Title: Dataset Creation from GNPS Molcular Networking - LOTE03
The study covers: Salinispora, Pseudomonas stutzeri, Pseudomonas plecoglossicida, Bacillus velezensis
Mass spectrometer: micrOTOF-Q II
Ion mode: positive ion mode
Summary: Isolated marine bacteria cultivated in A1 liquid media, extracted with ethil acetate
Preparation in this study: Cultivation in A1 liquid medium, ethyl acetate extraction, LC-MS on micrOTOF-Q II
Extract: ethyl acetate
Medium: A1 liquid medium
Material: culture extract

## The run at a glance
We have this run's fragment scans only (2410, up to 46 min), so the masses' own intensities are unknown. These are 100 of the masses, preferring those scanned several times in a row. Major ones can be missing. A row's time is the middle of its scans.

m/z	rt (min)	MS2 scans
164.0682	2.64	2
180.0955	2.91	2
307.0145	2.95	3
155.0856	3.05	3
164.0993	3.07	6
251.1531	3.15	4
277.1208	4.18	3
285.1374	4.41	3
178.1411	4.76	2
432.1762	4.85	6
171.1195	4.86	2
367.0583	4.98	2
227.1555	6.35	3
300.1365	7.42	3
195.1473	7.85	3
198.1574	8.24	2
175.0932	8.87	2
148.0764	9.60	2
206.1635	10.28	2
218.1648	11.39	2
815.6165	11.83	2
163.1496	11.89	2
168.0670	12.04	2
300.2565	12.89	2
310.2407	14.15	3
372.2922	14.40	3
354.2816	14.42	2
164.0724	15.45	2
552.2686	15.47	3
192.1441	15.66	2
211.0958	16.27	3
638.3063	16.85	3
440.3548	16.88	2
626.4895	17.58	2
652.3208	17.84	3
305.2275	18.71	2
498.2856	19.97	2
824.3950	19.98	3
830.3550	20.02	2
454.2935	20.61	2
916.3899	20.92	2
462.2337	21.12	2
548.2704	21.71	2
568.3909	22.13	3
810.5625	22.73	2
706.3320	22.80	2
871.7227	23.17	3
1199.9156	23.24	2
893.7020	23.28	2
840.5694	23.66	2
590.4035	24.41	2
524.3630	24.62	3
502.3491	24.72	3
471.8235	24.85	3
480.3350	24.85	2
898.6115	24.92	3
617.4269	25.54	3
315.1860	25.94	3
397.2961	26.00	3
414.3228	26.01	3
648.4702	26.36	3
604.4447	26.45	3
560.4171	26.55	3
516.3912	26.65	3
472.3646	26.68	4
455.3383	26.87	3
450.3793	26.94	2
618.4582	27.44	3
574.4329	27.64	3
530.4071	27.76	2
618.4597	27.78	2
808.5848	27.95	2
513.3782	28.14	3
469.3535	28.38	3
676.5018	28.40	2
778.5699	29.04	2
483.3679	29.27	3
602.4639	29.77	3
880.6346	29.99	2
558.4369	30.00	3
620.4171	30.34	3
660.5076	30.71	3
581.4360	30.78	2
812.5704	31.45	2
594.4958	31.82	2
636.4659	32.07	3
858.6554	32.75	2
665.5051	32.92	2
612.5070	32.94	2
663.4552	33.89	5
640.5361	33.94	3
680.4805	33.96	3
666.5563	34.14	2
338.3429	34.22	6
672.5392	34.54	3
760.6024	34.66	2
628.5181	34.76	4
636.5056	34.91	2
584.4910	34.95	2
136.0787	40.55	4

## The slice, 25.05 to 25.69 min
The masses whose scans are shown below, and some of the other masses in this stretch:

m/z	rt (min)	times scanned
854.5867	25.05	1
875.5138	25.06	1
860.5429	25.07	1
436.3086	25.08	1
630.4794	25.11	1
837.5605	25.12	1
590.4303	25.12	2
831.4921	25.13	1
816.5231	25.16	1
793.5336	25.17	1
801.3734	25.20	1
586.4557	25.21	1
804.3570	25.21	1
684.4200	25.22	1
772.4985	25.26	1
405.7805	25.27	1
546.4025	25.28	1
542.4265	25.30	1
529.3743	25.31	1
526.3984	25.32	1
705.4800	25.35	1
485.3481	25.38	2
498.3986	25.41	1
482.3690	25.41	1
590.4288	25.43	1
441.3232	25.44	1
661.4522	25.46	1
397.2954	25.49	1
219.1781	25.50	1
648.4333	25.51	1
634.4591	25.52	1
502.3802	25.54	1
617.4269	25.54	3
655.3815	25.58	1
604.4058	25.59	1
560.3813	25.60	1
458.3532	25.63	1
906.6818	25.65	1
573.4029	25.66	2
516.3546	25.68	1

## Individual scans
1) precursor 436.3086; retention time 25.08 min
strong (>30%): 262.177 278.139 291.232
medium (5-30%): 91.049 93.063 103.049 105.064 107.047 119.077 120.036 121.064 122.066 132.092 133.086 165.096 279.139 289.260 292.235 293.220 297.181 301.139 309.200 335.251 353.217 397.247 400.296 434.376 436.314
Tentative composition C25H42NO5+.
Peak assignments: 121.064: C8H9O+ | 278.139: C15H20NO4+ | 291.232: C19H31O2+

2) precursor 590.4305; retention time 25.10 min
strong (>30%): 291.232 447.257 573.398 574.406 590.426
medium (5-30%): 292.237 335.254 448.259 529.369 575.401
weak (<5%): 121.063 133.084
Tentative composition C31H60NO9+.
Chance of each structure for C31H56O9 [M+NH4]+: CCCCCCCCCc1ccc(OCCOCCOCCOCCOCCOCCOCCOCCO)cc1: 0.13 | CCCCCCC(C)(C)c1ccc(OCCOCCOCCOCCOCCOCCOCCOCCO)cc1: 0.07 | not listed: 0.80
Peak assignments: 291.232: C19H31O2+ | 447.257: C22H39O9+ | 529.369: C29H53O8+ loss of C2H7NO | 573.398: C31H57O9+ loss of NH3 | 590.426: C31H60NO9+ (precursor)

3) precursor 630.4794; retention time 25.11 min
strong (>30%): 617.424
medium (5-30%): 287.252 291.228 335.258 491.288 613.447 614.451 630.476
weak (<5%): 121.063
Tentative composition C31H68NO11+. This scan alone may not settle the call. Some main peaks are unassigned, so the spectrum may be mixed.

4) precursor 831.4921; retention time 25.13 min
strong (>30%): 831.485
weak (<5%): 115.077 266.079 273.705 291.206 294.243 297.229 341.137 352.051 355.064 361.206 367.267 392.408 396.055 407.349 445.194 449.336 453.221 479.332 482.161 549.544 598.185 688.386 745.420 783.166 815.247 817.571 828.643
Tentative composition C41H76KO14+. Another ion of the same compound would help confirm this.

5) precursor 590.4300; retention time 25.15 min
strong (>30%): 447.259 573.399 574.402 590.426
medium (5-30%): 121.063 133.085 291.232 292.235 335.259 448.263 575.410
Tentative composition C31H60NO9+.
Peak assignments: 291.232: C19H31O2+ | 447.259: C22H39O9+ | 573.399: C31H57O9+ loss of NH3 | 590.426: C31H60NO9+ (precursor)

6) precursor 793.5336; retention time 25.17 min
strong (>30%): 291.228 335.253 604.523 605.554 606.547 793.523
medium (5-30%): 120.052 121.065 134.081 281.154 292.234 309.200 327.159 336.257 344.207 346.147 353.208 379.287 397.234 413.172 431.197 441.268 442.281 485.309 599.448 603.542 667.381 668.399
Tentative composition C41H77O14+. Another ion of the same compound would help confirm this.

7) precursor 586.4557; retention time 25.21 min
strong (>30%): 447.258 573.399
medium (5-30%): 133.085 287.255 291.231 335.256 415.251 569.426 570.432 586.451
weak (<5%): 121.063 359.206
Tentative composition C29H64NO10+. This scan alone may not settle the call. Some main peaks are unassigned, so the spectrum may be mixed.

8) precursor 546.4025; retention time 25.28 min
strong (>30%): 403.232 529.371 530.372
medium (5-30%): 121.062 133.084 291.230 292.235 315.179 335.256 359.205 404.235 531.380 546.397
Ion C29H56NO8+, likely [M+NH4]+ of C29H52O8; structure open. Class: Benzene and substituted derivatives.
Chance of each structure for C29H52O8 [M+NH4]+: CCCCCCC(C)(C)c1ccc(OCCOCCOCCOCCOCCOCCOCCO)cc1: 0.08 | CCCCCCCCCc1ccc(OCCOCCOCCOCCOCCOCCOCCO)cc1: 0.05 | not listed: 0.87
Peak assignments: 291.230: C19H31O2+ | 315.179: C16H27O6+ | 359.205: C18H31O7+ | 403.232: C20H35O8+ | 529.371: C29H53O8+ loss of NH3 | 546.397: C29H56NO8+ (precursor)

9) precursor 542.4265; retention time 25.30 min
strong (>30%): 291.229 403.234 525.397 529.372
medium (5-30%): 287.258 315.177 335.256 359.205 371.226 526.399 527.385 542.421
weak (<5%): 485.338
Tentative composition C27H60NO9+. This scan alone may not settle the call. Some main peaks are unassigned, so the spectrum may be mixed.

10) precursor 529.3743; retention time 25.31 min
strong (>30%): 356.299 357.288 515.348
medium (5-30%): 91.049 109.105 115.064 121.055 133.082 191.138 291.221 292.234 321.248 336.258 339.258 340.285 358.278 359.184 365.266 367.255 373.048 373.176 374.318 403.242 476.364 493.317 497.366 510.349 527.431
Comes out with scan 8, and the two masses fit one molecule, C29H52O8, as [M+NH4]+ there and [M+H]+ here. That would make the ion C29H53O8+.

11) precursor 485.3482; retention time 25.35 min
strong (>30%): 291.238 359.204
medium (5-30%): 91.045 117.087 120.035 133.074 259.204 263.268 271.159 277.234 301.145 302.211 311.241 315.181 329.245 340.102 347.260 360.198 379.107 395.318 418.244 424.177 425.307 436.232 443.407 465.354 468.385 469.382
Tentative composition C27H49O7+. Another ion of the same compound would help confirm this.

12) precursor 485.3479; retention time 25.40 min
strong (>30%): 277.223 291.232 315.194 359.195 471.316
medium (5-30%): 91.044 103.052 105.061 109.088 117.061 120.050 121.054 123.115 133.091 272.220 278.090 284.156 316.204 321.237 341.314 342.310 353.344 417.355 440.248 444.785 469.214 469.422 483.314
Tentative composition C27H49O7+. Another ion of the same compound would help confirm this. Some main peaks are unassigned, so the spectrum may be mixed.

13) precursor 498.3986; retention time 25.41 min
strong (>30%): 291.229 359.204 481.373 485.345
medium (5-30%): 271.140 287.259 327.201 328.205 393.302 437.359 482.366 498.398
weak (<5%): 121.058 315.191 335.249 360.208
Tentative composition C25H56NO8+. This scan alone may not settle the call. Some main peaks are unassigned, so the spectrum may be mixed.

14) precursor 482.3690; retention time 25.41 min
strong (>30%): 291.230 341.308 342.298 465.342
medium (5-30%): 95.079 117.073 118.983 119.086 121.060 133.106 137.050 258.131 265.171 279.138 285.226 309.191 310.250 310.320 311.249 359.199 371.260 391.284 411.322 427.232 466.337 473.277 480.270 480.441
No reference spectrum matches. Tentative formulas, best first: C28H52NO3S+, score 0.30. Neutral losses: NH3 to 465.342.

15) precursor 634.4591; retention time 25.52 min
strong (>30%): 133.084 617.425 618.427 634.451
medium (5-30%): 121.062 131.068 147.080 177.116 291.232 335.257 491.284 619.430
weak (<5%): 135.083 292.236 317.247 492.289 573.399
The ion is C33H64NO10+.
Peak assignments: 147.080: C10H11O+ | 291.232: C19H31O2+ | 317.247: C21H33O2+ | 335.257: C21H35O3+ | 491.284: C24H43O10+ | 573.399: C31H57O9+ loss of C2H7NO | 617.425: C33H61O10+ loss of NH3 | 634.451: C33H64NO10+ (precursor)

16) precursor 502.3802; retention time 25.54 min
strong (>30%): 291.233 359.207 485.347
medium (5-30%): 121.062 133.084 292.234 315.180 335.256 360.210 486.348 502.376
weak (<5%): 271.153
Ion C27H52NO7+, likely [M+NH4]+ of C27H48O7; structure open.
Chance of each structure for C27H48O7 [M+NH4]+: CCCCCCC(C)(C)c1ccc(OCCOCCOCCOCCOCCOCCO)cc1: 0.16 | CCCCCCCCCc1ccc(OCCOCCOCCOCCOCCOCCO)cc1: 0.04 | not listed: 0.80
Peak assignments: 271.153: C14H23O5+ | 315.180: C16H27O6+ | 359.207: C18H31O7+ | 485.347: C27H49O7+ loss of NH3 | 502.376: C27H52NO7+ (precursor)

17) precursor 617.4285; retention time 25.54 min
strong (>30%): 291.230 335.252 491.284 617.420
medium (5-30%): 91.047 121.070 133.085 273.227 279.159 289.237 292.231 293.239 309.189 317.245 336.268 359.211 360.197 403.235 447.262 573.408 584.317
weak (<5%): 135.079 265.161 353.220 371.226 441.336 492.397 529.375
Ion C33H61O10+, likely [M+H]+ of C33H60O10; structure open. This scan alone may not settle the call.
Chance of each structure for C33H60O10 [M+H]+: Nonoxynol-9, CCCCCCCCCc1ccc(OCCOCCOCCOCCOCCOCCOCCOCCOCCO)cc1: 0.19 | CCC(C)CC(C)(CC)c1ccc(OCCOCCOCCOCCOCCOCCOCCOCCOCCO)cc1: 0.04 | CCCCCCCCCc1ccccc1OCCOCCOCCOCCOCCOCCOCCOCCOCCO: 0.04 | CCC(C)CCC(CC)c1ccc(OCCOCCOCCOCCOCCOCCOCCOCCOCCO)cc1: 0.03 | CCCCCCC(C)(C)c1ccc(OCCOCCOCCOCCOCCOCCOCCOCCOCCO)cc1: 0.03 | not listed: 0.67
Peak assignments: 133.085: C6H13O3+ | 135.079: C9H11O+ | 265.161: C19H21O+ | 279.159: C16H23O4+ | 289.237: C16H33O4+ | 291.230: C19H31O2+ | 309.189: C14H29O7+ | 317.245: C21H33O2+ | 353.220: C16H33O8+ | 371.226: C16H35O9+ | 403.235: C20H35O8+ | 447.262: C22H39O9+ | 491.284: C24H43O10+ | 529.375: C29H53O8+ loss of C4H8O2 | 617.420: C33H61O10+ (precursor)

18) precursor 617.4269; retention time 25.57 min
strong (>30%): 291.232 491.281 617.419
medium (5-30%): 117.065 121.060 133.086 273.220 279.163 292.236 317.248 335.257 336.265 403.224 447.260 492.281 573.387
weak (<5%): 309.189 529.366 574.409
Ion C33H61O10+, likely [M+H]+ of C33H60O10; structure open. This scan alone may not settle the call.
Chance of each structure for C33H60O10 [M+H]+: Nonoxynol-9, CCCCCCCCCc1ccc(OCCOCCOCCOCCOCCOCCOCCOCCOCCO)cc1: 0.19 | CCC(C)CC(C)(CC)c1ccc(OCCOCCOCCOCCOCCOCCOCCOCCOCCO)cc1: 0.04 | CCCCCCCCCc1ccccc1OCCOCCOCCOCCOCCOCCOCCOCCOCCO: 0.04 | CCC(C)CCC(CC)c1ccc(OCCOCCOCCOCCOCCOCCOCCOCCOCCO)cc1: 0.03 | CCCCCCC(C)(C)c1ccc(OCCOCCOCCOCCOCCOCCOCCOCCOCCO)cc1: 0.03 | not listed: 0.67
Peak assignments: 133.086: C6H13O3+ | 273.220: C19H29O+ | 279.163: C16H23O4+ | 291.232: C19H31O2+ | 317.248: C21H33O2+ | 335.257: C21H35O3+ | 447.260: C22H39O9+ | 491.281: C24H43O10+

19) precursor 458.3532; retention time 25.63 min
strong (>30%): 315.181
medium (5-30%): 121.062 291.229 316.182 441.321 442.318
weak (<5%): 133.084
Ion C25H48NO6+, likely [M+NH4]+ of C25H44O6; structure open.
Chance of each structure for C25H44O6 [M+NH4]+: CCCCCCC(C)(C)c1ccc(OCCOCCOCCOCCOCCO)cc1: 0.26 | CCCCCCCCCc1ccc(OCCOCCOCCOCCOCCO)cc1: 0.11 | CCCCCC(C)(CC)c1ccc(OCCOCCOCCOCCOCCO)cc1: 0.04 | not listed: 0.59
Peak assignments: 315.181: C16H27O6+ | 441.321: C25H45O6+ loss of NH3 | 442.318: C24H44NO6+ loss of CH4

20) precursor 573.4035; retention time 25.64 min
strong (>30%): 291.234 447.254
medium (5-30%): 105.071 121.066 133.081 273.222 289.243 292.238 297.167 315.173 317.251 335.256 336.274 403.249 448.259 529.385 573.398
Tentative composition C31H57O9+.
Chance of each structure for C31H56O9 [M+H]+: CCCCCCCCCc1ccc(OCCOCCOCCOCCOCCOCCOCCOCCO)cc1: 0.19 | CCCCCCC(C)(C)c1ccc(OCCOCCOCCOCCOCCOCCOCCOCCO)cc1: 0.15 | CCCCCC(C)(CC)c1ccc(OCCOCCOCCOCCOCCOCCOCCOCCO)cc1: 0.06 | CCCCC(CCCC)c1ccc(OCCOCCOCCOCCOCCOCCOCCOCCO)cc1: 0.05 | not listed: 0.55
Peak assignments: 105.071: C8H9+ | 121.066: C8H9O+ | 273.222: C19H29O+ | 291.234: C19H31O2+ | 315.173: C23H23O+ | 335.256: C21H35O3+ | 573.398: C31H57O9+ (precursor)

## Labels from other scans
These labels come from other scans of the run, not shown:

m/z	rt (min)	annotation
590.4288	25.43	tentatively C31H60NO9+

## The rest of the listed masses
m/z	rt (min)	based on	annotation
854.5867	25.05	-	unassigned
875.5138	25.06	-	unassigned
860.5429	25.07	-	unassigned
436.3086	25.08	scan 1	tentatively C25H42NO5+, in a PEG-type series, so probably a contaminant
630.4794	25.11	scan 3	tentatively C31H68NO11+ (the spectrum may be mixed)
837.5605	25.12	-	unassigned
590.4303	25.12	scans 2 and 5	tentatively C31H60NO9+, in a PEG-type series, so probably a contaminant
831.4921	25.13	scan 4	tentatively C41H76KO14+
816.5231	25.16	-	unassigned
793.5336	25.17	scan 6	tentatively C41H77O14+
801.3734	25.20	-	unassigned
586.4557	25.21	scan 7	tentatively C29H64NO10+ (the spectrum may be mixed)
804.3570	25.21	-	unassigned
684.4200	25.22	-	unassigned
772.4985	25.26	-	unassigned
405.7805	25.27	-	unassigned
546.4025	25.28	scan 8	probably C29H52O8 [M+NH4]+, in a PEG-type series, so probably a contaminant
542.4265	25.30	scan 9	tentatively C27H60NO9+ (the spectrum may be mixed)
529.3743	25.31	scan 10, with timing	probably [M+H]+ of the molecule that gives 546.4025 (C29H52O8), in a PEG-type series, so probably a contaminant
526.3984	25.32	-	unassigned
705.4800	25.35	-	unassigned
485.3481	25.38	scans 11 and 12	tentatively C27H49O7+, in a PEG-type series, so probably a contaminant
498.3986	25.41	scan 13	tentatively C25H56NO8+ (the spectrum may be mixed)
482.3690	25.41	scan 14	unassigned
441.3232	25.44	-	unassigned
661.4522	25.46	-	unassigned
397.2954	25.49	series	likely a PEG-type polymer or detergent, one of a series 44.026 Da apart in neutral mass
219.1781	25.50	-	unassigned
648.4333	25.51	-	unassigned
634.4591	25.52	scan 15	C33H64NO10+, in a PEG-type series, so probably a contaminant
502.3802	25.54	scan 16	probably C27H48O7 [M+NH4]+, in a PEG-type series, so probably a contaminant
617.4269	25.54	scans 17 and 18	probably C33H60O10 [M+H]+, in a PEG-type series, so probably a contaminant
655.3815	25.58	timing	probably [M+K]+ of the molecule that gives 617.4269 (C33H60O10), in a PEG-type series, so probably a contaminant
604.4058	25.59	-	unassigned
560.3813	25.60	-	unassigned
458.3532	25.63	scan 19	probably C25H44O6 [M+NH4]+, in a PEG-type series, so probably a contaminant
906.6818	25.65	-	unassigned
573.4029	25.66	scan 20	tentatively C31H57O9+, in a PEG-type series, so probably a contaminant
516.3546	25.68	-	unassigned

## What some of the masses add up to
- At 25.28 min, 2 masses probably come from one molecule, C29H52O8, in a PEG-type series, so probably a contaminant: 546.4025 [M+NH4]+ and 529.3743 [M+H]+.
- At 25.54 min, 2 masses probably come from one molecule, C33H60O10, in a PEG-type series, so probably a contaminant: 617.4269 [M+H]+ and 655.3815 [M+K]+.